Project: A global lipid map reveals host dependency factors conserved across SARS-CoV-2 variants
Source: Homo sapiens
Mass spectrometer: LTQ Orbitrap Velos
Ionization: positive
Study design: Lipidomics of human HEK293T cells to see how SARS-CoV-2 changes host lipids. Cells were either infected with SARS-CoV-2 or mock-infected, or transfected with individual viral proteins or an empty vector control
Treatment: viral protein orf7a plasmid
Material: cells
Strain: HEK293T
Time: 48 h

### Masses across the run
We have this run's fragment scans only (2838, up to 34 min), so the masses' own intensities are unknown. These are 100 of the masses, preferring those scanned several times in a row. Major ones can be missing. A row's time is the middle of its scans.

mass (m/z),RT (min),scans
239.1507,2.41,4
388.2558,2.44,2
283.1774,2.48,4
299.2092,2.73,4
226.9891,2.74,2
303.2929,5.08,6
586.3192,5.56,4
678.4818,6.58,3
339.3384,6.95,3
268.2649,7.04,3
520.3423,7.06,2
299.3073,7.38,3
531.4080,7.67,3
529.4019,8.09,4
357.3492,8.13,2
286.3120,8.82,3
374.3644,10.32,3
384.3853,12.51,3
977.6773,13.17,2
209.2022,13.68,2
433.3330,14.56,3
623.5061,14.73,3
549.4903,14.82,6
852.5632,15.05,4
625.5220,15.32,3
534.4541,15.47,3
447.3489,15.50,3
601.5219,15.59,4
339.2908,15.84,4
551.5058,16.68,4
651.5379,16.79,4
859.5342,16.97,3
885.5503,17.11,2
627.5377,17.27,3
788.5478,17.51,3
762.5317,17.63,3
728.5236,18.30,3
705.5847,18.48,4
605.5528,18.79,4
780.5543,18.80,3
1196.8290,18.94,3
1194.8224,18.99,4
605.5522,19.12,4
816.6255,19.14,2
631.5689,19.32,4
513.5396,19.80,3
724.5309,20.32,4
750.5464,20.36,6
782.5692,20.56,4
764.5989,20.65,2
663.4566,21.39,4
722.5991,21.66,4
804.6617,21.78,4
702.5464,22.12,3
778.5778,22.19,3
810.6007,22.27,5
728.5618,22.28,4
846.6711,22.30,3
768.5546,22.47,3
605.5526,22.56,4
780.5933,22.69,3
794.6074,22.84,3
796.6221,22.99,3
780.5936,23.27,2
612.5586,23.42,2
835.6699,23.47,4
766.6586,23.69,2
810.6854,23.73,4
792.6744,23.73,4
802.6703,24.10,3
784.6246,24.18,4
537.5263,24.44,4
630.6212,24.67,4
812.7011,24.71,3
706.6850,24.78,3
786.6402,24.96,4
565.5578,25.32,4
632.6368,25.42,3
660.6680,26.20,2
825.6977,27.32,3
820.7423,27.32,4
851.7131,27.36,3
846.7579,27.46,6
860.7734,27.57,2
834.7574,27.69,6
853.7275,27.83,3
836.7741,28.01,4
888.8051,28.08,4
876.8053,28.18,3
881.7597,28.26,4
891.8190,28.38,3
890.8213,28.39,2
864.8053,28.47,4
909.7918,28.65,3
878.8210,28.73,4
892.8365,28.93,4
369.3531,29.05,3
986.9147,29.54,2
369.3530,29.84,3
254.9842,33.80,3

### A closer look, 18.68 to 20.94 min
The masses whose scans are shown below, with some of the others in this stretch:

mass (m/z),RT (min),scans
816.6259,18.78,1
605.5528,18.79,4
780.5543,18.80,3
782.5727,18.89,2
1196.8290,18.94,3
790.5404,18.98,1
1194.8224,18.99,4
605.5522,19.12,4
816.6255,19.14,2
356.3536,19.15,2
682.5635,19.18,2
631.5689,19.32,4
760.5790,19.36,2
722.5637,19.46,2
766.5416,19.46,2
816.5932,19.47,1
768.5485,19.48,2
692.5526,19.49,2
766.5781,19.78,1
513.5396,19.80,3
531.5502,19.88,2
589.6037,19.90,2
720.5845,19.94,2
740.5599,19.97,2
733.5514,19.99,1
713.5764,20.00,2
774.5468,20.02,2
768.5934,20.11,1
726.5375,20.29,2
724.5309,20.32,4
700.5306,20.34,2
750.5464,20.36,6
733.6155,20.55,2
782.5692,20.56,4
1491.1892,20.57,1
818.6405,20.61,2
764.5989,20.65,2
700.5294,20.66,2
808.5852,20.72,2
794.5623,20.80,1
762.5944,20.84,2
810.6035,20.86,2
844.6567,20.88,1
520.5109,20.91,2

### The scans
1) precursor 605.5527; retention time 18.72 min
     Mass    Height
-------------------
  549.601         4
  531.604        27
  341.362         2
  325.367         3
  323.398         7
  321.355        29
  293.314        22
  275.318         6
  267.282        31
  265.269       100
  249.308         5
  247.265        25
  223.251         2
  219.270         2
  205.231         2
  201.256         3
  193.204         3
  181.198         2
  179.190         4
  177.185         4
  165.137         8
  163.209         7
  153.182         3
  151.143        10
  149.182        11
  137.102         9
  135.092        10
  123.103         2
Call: Ion formula probably C39H73O4+. Some main peaks are unassigned, so the spectrum may be mixed.

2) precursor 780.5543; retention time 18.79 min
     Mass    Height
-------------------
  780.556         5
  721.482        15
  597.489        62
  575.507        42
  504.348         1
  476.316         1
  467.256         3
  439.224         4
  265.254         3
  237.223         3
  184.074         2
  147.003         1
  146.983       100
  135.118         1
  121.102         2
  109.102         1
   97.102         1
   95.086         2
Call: Ion C42H80NNaO8P+, likely [M+Na]+ of C42H80NO8P; structure open. Class: Glycerophospholipids.
Fragment ions: 780.556 C42H80NNaO8P+ precursor; 721.482 C39H71NaO8P+ (loss of C3H9N); 575.507 C37H67O4+; 146.983 C2H5NaO4P+

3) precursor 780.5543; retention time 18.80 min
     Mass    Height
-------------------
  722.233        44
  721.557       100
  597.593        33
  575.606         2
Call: Ion C42H80NNaO8P+, likely [M+Na]+ of C42H80NO8P; structure open. A better scan would help confirm this.
Fragment ions: 721.557 C41H79NaO6P+ (loss of CHNO2)

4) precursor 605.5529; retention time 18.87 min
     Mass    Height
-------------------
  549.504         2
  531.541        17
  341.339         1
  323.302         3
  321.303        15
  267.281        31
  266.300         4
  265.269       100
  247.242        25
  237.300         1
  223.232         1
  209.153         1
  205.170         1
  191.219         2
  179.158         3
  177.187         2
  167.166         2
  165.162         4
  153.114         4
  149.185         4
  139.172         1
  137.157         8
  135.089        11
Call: Ion formula probably C39H73O4+. Some main peaks are unassigned, so the spectrum may be mixed.

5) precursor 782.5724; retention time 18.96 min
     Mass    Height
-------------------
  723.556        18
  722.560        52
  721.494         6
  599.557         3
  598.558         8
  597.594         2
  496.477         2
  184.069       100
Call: Composition C44H81NO8P+; not identified further.

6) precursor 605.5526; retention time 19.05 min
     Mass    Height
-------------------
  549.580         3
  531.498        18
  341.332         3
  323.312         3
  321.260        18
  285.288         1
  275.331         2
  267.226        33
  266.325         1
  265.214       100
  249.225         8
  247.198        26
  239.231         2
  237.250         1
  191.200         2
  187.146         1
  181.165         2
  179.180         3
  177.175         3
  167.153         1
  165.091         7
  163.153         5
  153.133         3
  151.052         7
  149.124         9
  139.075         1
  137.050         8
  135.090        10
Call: Composition C39H73O4+; not identified further. A better scan would help confirm this.

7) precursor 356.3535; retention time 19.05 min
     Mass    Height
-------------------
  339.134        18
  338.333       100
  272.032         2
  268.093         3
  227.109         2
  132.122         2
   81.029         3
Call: Composition C22H46NO2+; not identified further. Some main peaks are unassigned, so the spectrum may be mixed.

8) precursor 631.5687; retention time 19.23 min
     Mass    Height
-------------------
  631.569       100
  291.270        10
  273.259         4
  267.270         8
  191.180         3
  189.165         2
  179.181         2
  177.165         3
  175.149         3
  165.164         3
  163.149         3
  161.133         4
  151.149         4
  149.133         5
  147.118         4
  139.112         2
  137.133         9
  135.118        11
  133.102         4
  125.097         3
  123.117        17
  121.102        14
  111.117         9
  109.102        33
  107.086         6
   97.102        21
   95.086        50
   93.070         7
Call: Composition C41H75O4+; not identified further.
Fragment ions: 631.569 C41H75O4+ precursor; 291.270 C20H35O+; 273.259 C20H33+; 267.270 C18H35O+; 191.180 C14H23+; 189.165 C14H21+; 179.181 C13H23+; 177.165 C13H21+; 175.149 C13H19+; 165.164 C12H21+; 163.149 C12H19+; 161.133 C12H17+; 151.149 C11H19+; 149.133 C11H17+; 147.118 C11H15+; 139.112 C9H15O+; 137.133 C10H17+; 135.118 C10H15+; 133.102 C10H13+; 125.097 C8H13O+; 123.117 C9H15+; 121.102 C9H13+; 111.117 C8H15+; 109.102 C8H13+; 107.086 C8H11+; 97.102 C7H13+; 95.086 C7H11+; 93.070 C7H9+

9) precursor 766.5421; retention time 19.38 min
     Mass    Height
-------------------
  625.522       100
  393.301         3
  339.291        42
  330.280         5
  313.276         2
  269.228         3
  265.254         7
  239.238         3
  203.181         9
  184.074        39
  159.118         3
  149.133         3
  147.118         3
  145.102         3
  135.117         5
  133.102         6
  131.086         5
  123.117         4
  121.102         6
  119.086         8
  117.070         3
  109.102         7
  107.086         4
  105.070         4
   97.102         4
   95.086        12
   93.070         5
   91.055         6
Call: Composition C43H77NO8P+; not identified further.
Fragment ions: 625.522 C41H69O4+; 339.291 C21H39O3+; 330.280 C22H36NO+; 265.254 C18H33O+; 203.181 C15H23+; 184.074 C5H15NO4P+; 135.117 C10H15+; 133.102 C10H13+; 131.086 C10H11+; 121.102 C9H13+; 119.086 C9H11+; 109.102 C8H13+; 105.070 C8H9+; 97.102 C7H13+; 95.086 C7H11+; 93.070 C7H9+; 91.055 C7H7+

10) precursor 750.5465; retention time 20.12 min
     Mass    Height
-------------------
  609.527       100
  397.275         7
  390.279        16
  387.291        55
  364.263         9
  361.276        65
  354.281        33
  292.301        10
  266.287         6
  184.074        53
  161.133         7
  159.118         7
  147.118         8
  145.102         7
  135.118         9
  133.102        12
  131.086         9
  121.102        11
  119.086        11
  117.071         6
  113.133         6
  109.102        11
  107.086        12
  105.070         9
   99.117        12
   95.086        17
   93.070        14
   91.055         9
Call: Composition C43H77NO7P+; not identified further.
Fragment ions: 609.527 C41H69O3+; 397.275 C26H37O3+; 390.279 C20H41NO4P+; 387.291 C25H39O3+; 364.263 C18H39NO4P+; 361.276 C23H37O3+; 354.281 C24H36NO+; 292.301 C20H38N+; 184.074 C5H15NO4P+; 161.133 C12H17+; 159.118 C12H15+; 147.118 C11H15+; 145.102 C11H13+; 135.118 C10H15+; 133.102 C10H13+; 131.086 C10H11+; 121.102 C9H13+; 119.086 C9H11+; 117.071 C9H9+; 113.133 C8H17+; 109.102 C8H13+; 107.086 C8H11+; 105.070 C8H9+; 99.117 C7H15+; 95.086 C7H11+; 93.070 C7H9+; 91.055 C7H7+

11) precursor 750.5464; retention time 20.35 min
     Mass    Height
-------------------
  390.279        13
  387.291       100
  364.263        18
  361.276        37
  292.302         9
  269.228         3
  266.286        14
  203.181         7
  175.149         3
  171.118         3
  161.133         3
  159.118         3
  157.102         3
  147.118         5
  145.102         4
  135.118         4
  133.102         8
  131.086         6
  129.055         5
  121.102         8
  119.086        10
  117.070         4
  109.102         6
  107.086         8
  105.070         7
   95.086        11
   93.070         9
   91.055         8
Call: Composition C43H77NO7P+; not identified further.
Fragment ions: 390.279 C20H41NO4P+; 387.291 C25H39O3+; 364.263 C18H39NO4P+; 361.276 C23H37O3+; 292.302 C20H38N+; 266.286 C18H36N+; 203.181 C15H23+; 147.118 C11H15+; 145.102 C11H13+; 135.118 C10H15+; 133.102 C10H13+; 131.086 C10H11+; 129.055 C6H9O3+; 121.102 C9H13+; 119.086 C9H11+; 117.070 C9H9+; 109.102 C8H13+; 107.086 C8H11+; 105.070 C8H9+; 95.086 C7H11+; 93.070 C7H9+; 91.055 C7H7+

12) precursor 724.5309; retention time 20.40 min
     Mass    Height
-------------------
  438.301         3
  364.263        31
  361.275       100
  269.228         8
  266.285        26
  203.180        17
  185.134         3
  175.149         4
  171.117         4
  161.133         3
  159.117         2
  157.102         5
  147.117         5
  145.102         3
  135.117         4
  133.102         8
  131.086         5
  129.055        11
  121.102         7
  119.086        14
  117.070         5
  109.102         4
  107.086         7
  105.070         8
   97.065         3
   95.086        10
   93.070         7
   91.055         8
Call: Composition C41H75NO7P+; not identified further. Class: Glycerophospholipids.
Fragment ions: 364.263 C18H39NO4P+; 361.275 C23H37O3+; 269.228 C20H29+; 266.285 C18H36N+; 203.180 C15H23+; 175.149 C13H19+; 157.102 C12H13+; 147.117 C11H15+; 135.117 C10H15+; 133.102 C10H13+; 131.086 C10H11+; 129.055 C6H9O3+; 121.102 C9H13+; 119.086 C9H11+; 117.070 C9H9+; 109.102 C8H13+; 107.086 C8H11+; 105.070 C8H9+; 95.086 C7H11+; 93.070 C7H9+; 91.055 C7H7+

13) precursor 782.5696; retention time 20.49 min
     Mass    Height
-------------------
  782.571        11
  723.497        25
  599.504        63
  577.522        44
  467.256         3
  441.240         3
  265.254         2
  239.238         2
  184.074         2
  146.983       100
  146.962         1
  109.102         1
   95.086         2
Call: [M+Na]+ of PC 34:1, C42H82NO8P.
Fragment ions: 782.571 C42H82NNaO8P+ precursor; 723.497 C39H73NaO8P+ (loss of C3H9N); 577.522 C37H69O4+; 146.983 C2H5NaO4P+

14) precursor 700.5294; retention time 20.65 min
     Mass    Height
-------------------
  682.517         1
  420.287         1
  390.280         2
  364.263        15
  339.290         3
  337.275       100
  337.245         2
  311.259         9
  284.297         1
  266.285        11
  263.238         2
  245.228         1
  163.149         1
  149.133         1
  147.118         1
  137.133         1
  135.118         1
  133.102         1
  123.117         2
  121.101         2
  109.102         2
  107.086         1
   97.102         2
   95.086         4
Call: Lipid PE O-34:3 (C39H74NO7P, [M+H]+), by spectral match.
Fragment ions: 364.263 C18H39NO4P+; 337.275 C21H37O3+; 284.297 C18H38NO+; 266.285 C18H36N+; 263.238 C18H31O+; 245.228 C18H29+; 163.149 C12H19+; 149.133 C11H17+; 147.118 C11H15+; 137.133 C10H17+; 135.118 C10H15+; 133.102 C10H13+; 123.117 C9H15+; 121.101 C9H13+; 109.102 C8H13+; 107.086 C8H11+; 97.102 C7H13+; 95.086 C7H11+

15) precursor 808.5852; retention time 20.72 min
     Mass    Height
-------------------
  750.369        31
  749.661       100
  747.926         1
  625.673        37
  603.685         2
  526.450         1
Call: Composition C44H84NNaO8P+; not identified further. A better scan would help confirm this. Some main peaks are unassigned, so the spectrum may be mixed.

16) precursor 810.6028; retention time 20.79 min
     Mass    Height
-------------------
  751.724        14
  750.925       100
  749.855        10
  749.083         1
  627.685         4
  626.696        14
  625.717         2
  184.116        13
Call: Ion formula probably C46H85NO8P+. A better scan would help confirm this. Some main peaks are unassigned, so the spectrum may be mixed.

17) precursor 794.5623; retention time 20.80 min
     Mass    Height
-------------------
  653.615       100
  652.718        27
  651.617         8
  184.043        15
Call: Ion formula probably C45H79NO8P+. What was isolated is the M+2 isotope of that ion.

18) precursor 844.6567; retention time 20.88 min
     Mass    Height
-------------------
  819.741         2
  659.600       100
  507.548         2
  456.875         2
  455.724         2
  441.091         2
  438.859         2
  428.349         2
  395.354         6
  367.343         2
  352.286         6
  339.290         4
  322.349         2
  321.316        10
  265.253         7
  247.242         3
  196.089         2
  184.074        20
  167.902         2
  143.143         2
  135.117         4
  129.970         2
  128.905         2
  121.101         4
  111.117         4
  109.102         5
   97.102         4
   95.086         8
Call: Low-mass fragments fit 109.102 C8H13+, 95.086 C7H11+.

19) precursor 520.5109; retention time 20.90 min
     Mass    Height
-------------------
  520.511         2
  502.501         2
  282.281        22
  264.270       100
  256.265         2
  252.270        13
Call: Fragments are those of a ceramide. Mass fits Cer 18:1;O2/16:0, C34H67NO3, as [M+H-H2O]+. Double-bond positions are not determined.
Fragment ions: 520.511 C34H66NO2+ precursor; 282.281 C18H36NO+; 264.270 C18H34N+; 252.270 C17H34N+

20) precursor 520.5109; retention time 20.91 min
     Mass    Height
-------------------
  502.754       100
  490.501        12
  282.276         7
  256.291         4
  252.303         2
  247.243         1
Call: Reads as inorganic or metal-containing ion.

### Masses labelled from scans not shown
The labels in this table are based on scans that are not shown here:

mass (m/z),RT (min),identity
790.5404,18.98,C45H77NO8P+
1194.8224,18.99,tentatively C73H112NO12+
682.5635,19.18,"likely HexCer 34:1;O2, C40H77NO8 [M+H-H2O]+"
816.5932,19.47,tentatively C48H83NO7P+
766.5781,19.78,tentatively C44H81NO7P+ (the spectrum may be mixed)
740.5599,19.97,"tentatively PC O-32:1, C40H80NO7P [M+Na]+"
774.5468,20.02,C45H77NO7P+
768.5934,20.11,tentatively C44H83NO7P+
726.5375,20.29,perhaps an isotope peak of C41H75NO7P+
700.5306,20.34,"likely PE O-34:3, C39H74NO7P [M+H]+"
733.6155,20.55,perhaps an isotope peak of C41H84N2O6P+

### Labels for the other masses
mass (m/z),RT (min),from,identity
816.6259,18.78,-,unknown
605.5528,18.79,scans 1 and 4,tentatively C39H73O4+ (the spectrum may be mixed)
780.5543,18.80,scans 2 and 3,probably C42H80NO8P [M+Na]+
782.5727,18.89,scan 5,probably C44H81NO8P+
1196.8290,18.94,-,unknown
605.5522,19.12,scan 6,probably C39H73O4+
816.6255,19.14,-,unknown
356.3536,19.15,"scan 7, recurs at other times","probably C22H46NO2+ (the spectrum may be mixed) (perhaps background, or a peak's tail)"
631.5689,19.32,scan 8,C41H75O4+
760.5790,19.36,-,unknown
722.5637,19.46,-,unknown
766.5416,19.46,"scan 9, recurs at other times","C43H77NO8P+ (perhaps background, or a peak's tail)"
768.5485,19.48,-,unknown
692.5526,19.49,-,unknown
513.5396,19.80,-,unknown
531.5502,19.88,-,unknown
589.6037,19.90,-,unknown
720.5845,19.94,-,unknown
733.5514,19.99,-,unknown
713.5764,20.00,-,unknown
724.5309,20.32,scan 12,C41H75NO7P+
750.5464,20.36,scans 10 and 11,C43H77NO7P+
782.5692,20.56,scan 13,"PC 34:1, C42H82NO8P [M+Na]+"
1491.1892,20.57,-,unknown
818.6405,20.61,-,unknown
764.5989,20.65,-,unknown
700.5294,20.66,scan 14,"putatively PE O-34:3, C39H74NO7P [M+H]+"
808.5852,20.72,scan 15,probably C44H84NNaO8P+ (the spectrum may be mixed)
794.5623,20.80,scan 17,perhaps an isotope peak of C45H79NO8P+
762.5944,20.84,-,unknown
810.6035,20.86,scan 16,tentatively C46H85NO8P+ (the spectrum may be mixed)
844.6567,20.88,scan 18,unknown
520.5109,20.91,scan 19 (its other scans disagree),"Cer 18:1;O2/16:0, C34H67NO3 [M+H-H2O]+"